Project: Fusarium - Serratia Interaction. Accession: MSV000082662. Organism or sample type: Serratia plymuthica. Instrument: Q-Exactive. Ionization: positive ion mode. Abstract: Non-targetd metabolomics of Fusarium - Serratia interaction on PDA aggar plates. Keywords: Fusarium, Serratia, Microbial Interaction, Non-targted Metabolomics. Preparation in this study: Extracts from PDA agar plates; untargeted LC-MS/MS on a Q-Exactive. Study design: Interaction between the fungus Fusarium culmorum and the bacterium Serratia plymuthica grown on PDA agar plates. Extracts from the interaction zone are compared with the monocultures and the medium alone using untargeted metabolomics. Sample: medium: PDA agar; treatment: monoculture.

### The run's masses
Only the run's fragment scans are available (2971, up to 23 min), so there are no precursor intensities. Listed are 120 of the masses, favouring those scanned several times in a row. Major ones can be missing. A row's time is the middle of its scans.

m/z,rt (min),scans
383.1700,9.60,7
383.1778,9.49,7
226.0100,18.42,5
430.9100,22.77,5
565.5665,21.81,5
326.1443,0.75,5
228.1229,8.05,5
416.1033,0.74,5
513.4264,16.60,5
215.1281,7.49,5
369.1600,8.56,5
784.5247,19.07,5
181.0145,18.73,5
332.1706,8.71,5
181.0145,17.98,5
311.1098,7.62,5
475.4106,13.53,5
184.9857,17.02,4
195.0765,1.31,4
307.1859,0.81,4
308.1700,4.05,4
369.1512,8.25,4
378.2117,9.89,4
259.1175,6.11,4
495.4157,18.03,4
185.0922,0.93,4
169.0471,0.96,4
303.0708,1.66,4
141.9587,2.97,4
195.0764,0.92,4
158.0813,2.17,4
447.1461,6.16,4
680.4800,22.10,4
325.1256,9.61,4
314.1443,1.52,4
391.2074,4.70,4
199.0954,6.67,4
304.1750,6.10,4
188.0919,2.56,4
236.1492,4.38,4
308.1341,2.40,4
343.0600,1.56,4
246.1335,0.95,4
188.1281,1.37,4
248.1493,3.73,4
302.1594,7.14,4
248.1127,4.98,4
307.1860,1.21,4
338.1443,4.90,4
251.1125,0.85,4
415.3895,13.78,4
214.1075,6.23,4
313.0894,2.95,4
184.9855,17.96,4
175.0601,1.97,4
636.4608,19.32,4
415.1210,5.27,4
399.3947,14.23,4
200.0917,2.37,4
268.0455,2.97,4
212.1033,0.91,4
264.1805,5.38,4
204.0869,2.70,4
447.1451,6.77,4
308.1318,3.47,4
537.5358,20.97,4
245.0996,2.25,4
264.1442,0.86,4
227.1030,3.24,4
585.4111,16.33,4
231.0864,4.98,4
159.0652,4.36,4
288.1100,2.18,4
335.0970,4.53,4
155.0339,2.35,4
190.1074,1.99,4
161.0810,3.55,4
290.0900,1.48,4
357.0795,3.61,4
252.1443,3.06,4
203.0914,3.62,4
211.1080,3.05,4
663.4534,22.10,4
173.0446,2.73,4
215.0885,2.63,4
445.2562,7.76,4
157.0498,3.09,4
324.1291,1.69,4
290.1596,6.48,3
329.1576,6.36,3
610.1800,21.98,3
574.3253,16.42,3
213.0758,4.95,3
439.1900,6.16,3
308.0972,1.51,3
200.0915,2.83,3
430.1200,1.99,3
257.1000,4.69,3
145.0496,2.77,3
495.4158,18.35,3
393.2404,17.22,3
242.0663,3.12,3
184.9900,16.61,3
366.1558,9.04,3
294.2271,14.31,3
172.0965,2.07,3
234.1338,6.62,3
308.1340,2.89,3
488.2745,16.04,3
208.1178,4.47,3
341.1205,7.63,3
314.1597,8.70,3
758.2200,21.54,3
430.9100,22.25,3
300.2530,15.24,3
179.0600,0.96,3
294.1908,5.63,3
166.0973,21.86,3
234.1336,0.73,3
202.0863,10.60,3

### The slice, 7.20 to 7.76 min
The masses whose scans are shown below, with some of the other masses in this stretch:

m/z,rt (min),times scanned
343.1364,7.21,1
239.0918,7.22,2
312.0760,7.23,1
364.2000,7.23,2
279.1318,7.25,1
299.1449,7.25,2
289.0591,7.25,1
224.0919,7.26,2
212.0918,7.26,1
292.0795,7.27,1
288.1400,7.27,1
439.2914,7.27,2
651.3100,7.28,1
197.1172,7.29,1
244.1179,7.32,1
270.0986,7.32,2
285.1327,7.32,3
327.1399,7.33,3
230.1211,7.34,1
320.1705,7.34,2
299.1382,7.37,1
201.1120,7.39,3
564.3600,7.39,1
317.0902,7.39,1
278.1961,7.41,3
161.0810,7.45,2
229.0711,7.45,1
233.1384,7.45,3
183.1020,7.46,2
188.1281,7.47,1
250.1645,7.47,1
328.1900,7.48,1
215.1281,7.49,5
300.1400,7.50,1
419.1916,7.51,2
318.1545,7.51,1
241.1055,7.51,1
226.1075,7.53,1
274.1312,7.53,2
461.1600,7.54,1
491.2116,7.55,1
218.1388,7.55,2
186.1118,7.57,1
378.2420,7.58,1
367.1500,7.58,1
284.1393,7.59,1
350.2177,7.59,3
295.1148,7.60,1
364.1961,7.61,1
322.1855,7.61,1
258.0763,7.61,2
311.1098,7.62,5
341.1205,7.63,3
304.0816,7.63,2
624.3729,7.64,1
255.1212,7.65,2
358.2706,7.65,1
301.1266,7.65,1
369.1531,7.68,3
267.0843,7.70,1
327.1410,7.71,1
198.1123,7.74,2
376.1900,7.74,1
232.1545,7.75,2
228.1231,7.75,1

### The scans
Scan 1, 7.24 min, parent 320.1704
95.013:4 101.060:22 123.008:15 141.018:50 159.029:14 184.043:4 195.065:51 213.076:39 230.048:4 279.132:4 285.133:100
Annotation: Mass differences fit H2O + NH3 to 285.133. Ion formula probably C14H26NO7+. (p = 0.51)

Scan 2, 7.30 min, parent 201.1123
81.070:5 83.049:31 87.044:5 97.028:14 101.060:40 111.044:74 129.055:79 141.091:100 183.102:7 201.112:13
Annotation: Ion formula C10H17O4+; adduct and structure open. (p = 0.99)

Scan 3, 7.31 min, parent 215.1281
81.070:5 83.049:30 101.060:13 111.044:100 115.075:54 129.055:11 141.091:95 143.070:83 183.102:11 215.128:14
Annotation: Ion formula C11H19O4+; adduct and structure open. (p = 1.00)

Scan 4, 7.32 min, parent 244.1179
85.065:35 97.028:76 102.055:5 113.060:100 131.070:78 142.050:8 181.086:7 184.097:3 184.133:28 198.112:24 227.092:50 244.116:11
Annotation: Ion formula C11H18NO5+; adduct and structure open. (p = 0.99)

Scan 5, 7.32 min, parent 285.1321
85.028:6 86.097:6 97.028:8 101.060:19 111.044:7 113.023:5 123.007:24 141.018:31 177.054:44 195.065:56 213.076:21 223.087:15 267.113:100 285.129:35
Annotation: Ion formula probably C14H21O6+.

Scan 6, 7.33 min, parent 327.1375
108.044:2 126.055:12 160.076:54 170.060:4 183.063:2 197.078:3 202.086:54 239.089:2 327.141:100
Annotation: By mass alone: 126.055 C6H8NO2+. Ranked ion formulas (unconfirmed): C15H23N2O4S+ 0.45. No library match.

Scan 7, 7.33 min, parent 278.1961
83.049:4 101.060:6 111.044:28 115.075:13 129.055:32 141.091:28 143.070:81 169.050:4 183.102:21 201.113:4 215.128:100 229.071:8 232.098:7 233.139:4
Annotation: Ion C13H28NO5+, likely [M+NH4]+ of C13H24O5; structure open. (p = 0.84).
Chance of each structure for C13H24O5 [M+NH4]+: 6-(7-hydroxyheptoxy)-6-oxohexanoic acid, O=C(O)CCCCC(=O)OCCCCCCCO: 0.06; O=C(O)CCCCCC(=O)OCCCCCCO (in silico): 0.05; 6-O-(6-hydroxyhexyl) 1-O-methyl hexanedioate, COC(=O)CCCCC(=O)OCCCCCCO: 0.04; none of these: 0.85

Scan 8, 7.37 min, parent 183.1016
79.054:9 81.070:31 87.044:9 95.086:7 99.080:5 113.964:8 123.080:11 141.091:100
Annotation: Mass differences fit C2H2O to 141.091, C2H4O2 to 123.080. Ion C10H15O3+, likely [M+H]+ of C10H14O3; structure open. (p = 0.79)

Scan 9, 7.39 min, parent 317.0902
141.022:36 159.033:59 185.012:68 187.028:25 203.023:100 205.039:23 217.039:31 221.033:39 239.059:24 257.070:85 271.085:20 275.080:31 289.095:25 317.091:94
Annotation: Likely metal adduct ion. (p = 0.77)

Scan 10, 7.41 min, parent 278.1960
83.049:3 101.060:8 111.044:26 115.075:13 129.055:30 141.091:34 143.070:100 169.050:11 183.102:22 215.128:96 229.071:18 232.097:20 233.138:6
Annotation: Ion C13H28NO5+, likely [M+NH4]+ of C13H24O5; structure open. (p = 0.84).
Chance of each structure for C13H24O5 [M+NH4]+: 6-(7-hydroxyheptoxy)-6-oxohexanoic acid, O=C(O)CCCCC(=O)OCCCCCCCO: 0.06; O=C(O)CCCCCC(=O)OCCCCCCO (in silico): 0.05; 6-O-(6-hydroxyhexyl) 1-O-methyl hexanedioate, COC(=O)CCCCC(=O)OCCCCCCO: 0.04; none of these: 0.85

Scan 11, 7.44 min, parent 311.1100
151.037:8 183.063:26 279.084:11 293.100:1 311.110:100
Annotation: Mass differences fit CH4O to 279.084. Ion C13H20NaO7+, likely [M+Na]+ of C13H20O7; structure open. (p = 0.86)

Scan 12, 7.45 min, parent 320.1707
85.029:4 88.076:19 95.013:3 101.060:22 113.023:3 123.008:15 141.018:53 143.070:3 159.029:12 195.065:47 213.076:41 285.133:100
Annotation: Mass differences fit H2O + NH3 to 285.133. Ion formula probably C14H26NO7+. (p = 0.51)

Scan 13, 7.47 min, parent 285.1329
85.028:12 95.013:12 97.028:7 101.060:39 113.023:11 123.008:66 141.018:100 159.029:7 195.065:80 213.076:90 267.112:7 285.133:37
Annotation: Ion formula probably C14H21O6+. (p = 0.51)

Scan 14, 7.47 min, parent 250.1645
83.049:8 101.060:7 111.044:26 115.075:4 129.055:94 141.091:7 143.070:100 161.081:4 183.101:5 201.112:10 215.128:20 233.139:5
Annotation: Mass differences fit H2O + NH3 to 215.128. Ion C11H24NO5+, likely [M+NH4]+ of C11H20O5; structure open. (p = 0.91).
Chance of each structure for C11H20O5 [M+NH4]+: 7-(4-hydroxybutoxy)-7-oxoheptanoic acid, O=C(O)CCCCCC(=O)OCCCCO: 0.11; 6-O-(4-hydroxybutyl) 1-O-methyl hexanedioate, COC(=O)CCCCC(=O)OCCCCO: 0.08; none of these: 0.81

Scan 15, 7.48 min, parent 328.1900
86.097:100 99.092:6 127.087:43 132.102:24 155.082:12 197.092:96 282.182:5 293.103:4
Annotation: By mass alone: 127.087 C6H11N2O+, 99.092 C5H11N2+, 86.097 C5H12N+. Often a marker: 86.097 (leucine or isoleucine immonium); isomers are possible. No formula scored well. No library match.

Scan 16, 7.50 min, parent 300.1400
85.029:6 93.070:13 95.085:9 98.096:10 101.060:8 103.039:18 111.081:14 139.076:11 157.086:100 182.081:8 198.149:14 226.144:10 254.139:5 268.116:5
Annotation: By mass alone: 157.086 C8H13O3+, 111.081 C7H11O+, 103.039 C4H7O3+, 98.096 C6H12N+, 93.070 C7H9+. No formula scored well. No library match.

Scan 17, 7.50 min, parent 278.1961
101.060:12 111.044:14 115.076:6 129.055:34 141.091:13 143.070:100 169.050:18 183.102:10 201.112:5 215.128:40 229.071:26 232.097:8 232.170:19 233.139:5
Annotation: Ion C13H28NO5+, likely [M+NH4]+ of C13H24O5; structure open. (p = 0.84).
Chance of each structure for C13H24O5 [M+NH4]+: 6-(7-hydroxyheptoxy)-6-oxohexanoic acid, O=C(O)CCCCC(=O)OCCCCCCCO: 0.06; O=C(O)CCCCCC(=O)OCCCCCCO (in silico): 0.05; 6-O-(6-hydroxyhexyl) 1-O-methyl hexanedioate, COC(=O)CCCCC(=O)OCCCCCCO: 0.04; none of these: 0.85

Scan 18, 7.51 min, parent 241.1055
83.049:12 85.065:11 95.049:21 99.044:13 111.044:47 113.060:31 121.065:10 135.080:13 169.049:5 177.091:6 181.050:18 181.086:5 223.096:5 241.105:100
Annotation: Mass differences fit H2O to 223.096, C2H4O2 to 181.086. By mass alone: 121.065 C8H9O+, 111.044 C6H7O2+, 99.044 C5H7O2+, 85.065 C5H9O+. No formula scored well. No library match.

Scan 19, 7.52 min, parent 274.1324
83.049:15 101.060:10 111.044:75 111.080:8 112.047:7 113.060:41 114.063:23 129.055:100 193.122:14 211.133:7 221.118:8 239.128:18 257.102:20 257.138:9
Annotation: By mass alone: 113.060 C6H9O2+, 83.049 C5H7O+. No formula scored well. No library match.

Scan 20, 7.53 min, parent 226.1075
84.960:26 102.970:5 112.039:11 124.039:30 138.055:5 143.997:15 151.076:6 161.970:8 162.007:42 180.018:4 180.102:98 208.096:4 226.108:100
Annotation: Mass differences fit CH2O2 to 180.102. Ion C11H16NO4+, likely [M+H]+ of C11H15NO4; structure open. (p = 0.87). Likely class: Carboxylic acids and derivatives.
Chance of each structure for C11H15NO4 [M+H]+: CC(C)CC(C(=O)O)N(C=O)c1ccco1 (in silico): 0.15; none of these: 0.85

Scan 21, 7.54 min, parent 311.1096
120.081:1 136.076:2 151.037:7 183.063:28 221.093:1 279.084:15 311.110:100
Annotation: Mass differences fit CH4O to 279.084. Ion C13H20NaO7+, likely [M+Na]+ of C13H20O7; structure open. (p = 0.86)

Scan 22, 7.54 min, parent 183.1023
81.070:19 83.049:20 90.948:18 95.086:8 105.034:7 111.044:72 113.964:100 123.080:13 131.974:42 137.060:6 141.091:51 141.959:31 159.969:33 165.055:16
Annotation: Mass differences fit C2H2O to 141.091, C2H4O2 to 123.080. Ion formula C10H15O3+; adduct and structure open. Much of the strong signal is not assigned to this ion.

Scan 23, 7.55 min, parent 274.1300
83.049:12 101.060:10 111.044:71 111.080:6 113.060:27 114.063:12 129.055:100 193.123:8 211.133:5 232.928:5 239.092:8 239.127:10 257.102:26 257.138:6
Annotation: Ion formula probably C12H20NO6+. A better scan would help confirm this. (p = 0.84)

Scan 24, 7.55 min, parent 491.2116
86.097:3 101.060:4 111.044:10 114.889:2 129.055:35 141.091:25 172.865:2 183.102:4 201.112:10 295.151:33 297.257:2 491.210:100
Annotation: By mass alone: 111.044 C6H7O2+, 86.097 C5H12N+. No formula scored well. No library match.

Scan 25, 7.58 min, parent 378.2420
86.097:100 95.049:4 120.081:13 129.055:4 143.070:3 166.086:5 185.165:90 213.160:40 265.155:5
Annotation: By mass alone: 120.081 C8H10N+, 86.097 C5H12N+. Often a marker: 86.097 (leucine or isoleucine immonium); isomers are possible. Ranked ion formulas (unconfirmed): C17H36N3O4S+ 0.79. If right, neutral C17H35N3O4S, [M+H]+. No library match.

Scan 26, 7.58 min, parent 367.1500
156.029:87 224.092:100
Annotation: Ion C17H23N2O7+, likely [M+H]+ of C17H22N2O7; structure open. (p = 0.75) Likely class: Carboxylic acids and derivatives.

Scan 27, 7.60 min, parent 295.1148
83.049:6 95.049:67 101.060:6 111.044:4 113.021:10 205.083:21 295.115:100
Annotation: Ion formula probably C13H20NaO6+. (p = 0.73)

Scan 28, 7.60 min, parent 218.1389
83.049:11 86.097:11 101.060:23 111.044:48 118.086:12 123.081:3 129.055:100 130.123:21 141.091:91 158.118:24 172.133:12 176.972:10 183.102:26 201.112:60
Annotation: Ion formula C10H20NO4+; adduct and structure open. (p = 1.00)

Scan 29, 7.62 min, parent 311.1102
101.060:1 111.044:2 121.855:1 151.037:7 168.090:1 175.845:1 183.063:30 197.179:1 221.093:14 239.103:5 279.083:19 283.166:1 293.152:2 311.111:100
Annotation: Mass differences fit CH4O to 279.083. Ion C13H20NaO7+, likely [M+Na]+ of C13H20O7; structure open. (p = 0.84)

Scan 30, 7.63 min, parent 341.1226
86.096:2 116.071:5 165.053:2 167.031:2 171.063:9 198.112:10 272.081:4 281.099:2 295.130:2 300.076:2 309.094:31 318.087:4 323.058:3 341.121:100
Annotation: Ion C14H22NaO8+, likely [M+Na]+ of C14H22O8; structure open. (p = 0.96)

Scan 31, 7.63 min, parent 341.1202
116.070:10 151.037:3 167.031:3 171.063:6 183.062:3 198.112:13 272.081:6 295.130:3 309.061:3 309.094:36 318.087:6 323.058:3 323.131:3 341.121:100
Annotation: Ion C14H22NaO8+, likely [M+Na]+ of C14H22O8; structure open. (p = 0.95)

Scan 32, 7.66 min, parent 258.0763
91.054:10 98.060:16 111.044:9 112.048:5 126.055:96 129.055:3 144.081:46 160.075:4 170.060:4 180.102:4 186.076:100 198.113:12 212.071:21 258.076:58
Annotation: Mass differences fit CH2O2 to 212.071. Ion formula C14H12NO4+; adduct and structure open. (p = 1.00)

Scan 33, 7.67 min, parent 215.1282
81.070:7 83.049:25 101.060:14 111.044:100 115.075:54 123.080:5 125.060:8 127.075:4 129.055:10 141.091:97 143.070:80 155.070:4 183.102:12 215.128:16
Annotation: Appears at about the same time as scan 14, and the two masses fit one molecule, C11H20O5, as [M+NH4]+ there and [M+H-H2O]+ here. The ion is then C11H19O4+.

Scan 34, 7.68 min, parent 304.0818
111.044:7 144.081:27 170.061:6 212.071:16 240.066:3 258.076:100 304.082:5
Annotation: Ion C15H14NO6+, likely [M+H]+ of C15H13NO6; structure open. (p = 0.98)

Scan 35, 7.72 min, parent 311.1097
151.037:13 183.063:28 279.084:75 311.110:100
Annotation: Mass differences fit CH4O to 279.084. Ion C13H20NaO7+, likely [M+Na]+ of C13H20O7; structure open. (p = 0.86)

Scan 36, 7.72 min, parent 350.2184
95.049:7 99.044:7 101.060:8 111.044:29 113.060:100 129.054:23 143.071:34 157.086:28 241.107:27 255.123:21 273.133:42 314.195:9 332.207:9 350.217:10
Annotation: Ion C16H32NO7+, likely [M+NH4]+ of C16H28O7; structure open. (p = 0.96)

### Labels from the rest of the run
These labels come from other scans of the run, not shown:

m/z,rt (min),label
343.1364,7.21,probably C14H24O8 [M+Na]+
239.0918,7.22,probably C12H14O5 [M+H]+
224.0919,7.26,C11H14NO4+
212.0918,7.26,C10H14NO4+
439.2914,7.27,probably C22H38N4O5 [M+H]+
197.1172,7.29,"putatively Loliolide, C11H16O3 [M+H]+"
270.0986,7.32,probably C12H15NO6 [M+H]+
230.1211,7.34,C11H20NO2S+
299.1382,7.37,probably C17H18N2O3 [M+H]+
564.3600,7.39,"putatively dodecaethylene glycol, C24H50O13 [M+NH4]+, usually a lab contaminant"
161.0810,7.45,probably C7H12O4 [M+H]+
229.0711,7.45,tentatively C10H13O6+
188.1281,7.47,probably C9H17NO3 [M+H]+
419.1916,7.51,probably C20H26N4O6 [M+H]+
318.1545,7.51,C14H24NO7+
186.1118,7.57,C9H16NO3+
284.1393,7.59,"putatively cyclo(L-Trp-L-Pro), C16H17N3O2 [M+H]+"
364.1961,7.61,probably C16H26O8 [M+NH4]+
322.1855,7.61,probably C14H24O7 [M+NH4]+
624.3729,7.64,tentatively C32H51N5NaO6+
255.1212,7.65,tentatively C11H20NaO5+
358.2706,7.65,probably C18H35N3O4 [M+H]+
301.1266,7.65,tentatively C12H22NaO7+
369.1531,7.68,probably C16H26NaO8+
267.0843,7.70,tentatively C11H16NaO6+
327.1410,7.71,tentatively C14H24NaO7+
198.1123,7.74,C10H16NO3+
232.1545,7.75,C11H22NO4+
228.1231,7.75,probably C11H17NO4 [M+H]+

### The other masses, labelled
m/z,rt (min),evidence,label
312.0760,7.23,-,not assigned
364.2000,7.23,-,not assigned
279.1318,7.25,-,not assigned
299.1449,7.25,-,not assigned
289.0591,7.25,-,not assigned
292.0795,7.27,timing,probably [M+Na]+ of the molecule that gives 270.0986 (C12H15NO6)
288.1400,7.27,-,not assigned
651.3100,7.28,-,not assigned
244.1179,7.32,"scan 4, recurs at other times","C11H18NO5+ (perhaps background, or a peak's tail)"
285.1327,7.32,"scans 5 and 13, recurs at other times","tentatively C14H21O6+ (perhaps background, or a peak's tail)"
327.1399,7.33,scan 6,not assigned
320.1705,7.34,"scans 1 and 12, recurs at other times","tentatively C14H26NO7+ (perhaps background, or a peak's tail)"
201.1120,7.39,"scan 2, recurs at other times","C10H17O4+ (perhaps background, or a peak's tail)"
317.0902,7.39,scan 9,probably a metal adduct ion
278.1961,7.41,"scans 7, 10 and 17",probably C13H24O5 [M+NH4]+
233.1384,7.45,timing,probably [M+H]+ of the molecule that gives 250.1645 (C11H20O5)
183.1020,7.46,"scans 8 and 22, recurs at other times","probably C10H14O3 [M+H]+ (perhaps background, or a peak's tail)"
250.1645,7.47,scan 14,probably C11H20O5 [M+NH4]+
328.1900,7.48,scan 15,not assigned
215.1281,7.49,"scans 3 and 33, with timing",probably [M+H-H2O]+ of the molecule that gives 250.1645 (C11H20O5)
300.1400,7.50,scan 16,not assigned
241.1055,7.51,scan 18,not assigned
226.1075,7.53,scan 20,probably C11H15NO4 [M+H]+
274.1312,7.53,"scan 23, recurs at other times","tentatively C12H20NO6+ (perhaps background, or a peak's tail)"
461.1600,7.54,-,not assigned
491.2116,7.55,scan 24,not assigned
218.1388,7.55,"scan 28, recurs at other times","C10H20NO4+ (perhaps background, or a peak's tail)"
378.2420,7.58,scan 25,not assigned
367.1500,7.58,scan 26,probably C17H22N2O7 [M+H]+
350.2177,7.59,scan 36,probably C16H28O7 [M+NH4]+
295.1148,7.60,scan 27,tentatively C13H20NaO6+
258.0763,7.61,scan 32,C14H12NO4+
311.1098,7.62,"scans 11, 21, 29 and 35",probably C13H20O7 [M+Na]+
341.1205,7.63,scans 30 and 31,probably C14H22O8 [M+Na]+
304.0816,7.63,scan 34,probably C15H13NO6 [M+H]+
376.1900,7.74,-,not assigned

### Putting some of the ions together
- At 7.32 min, 2 masses probably come from one molecule, C12H15NO6: 270.0986 [M+H]+ and 292.0795 [M+Na]+.
- At 7.47 min, 3 masses probably come from one molecule, C11H20O5: 250.1645 [M+NH4]+, 233.1384 [M+H]+ and 215.1281 [M+H-H2O]+.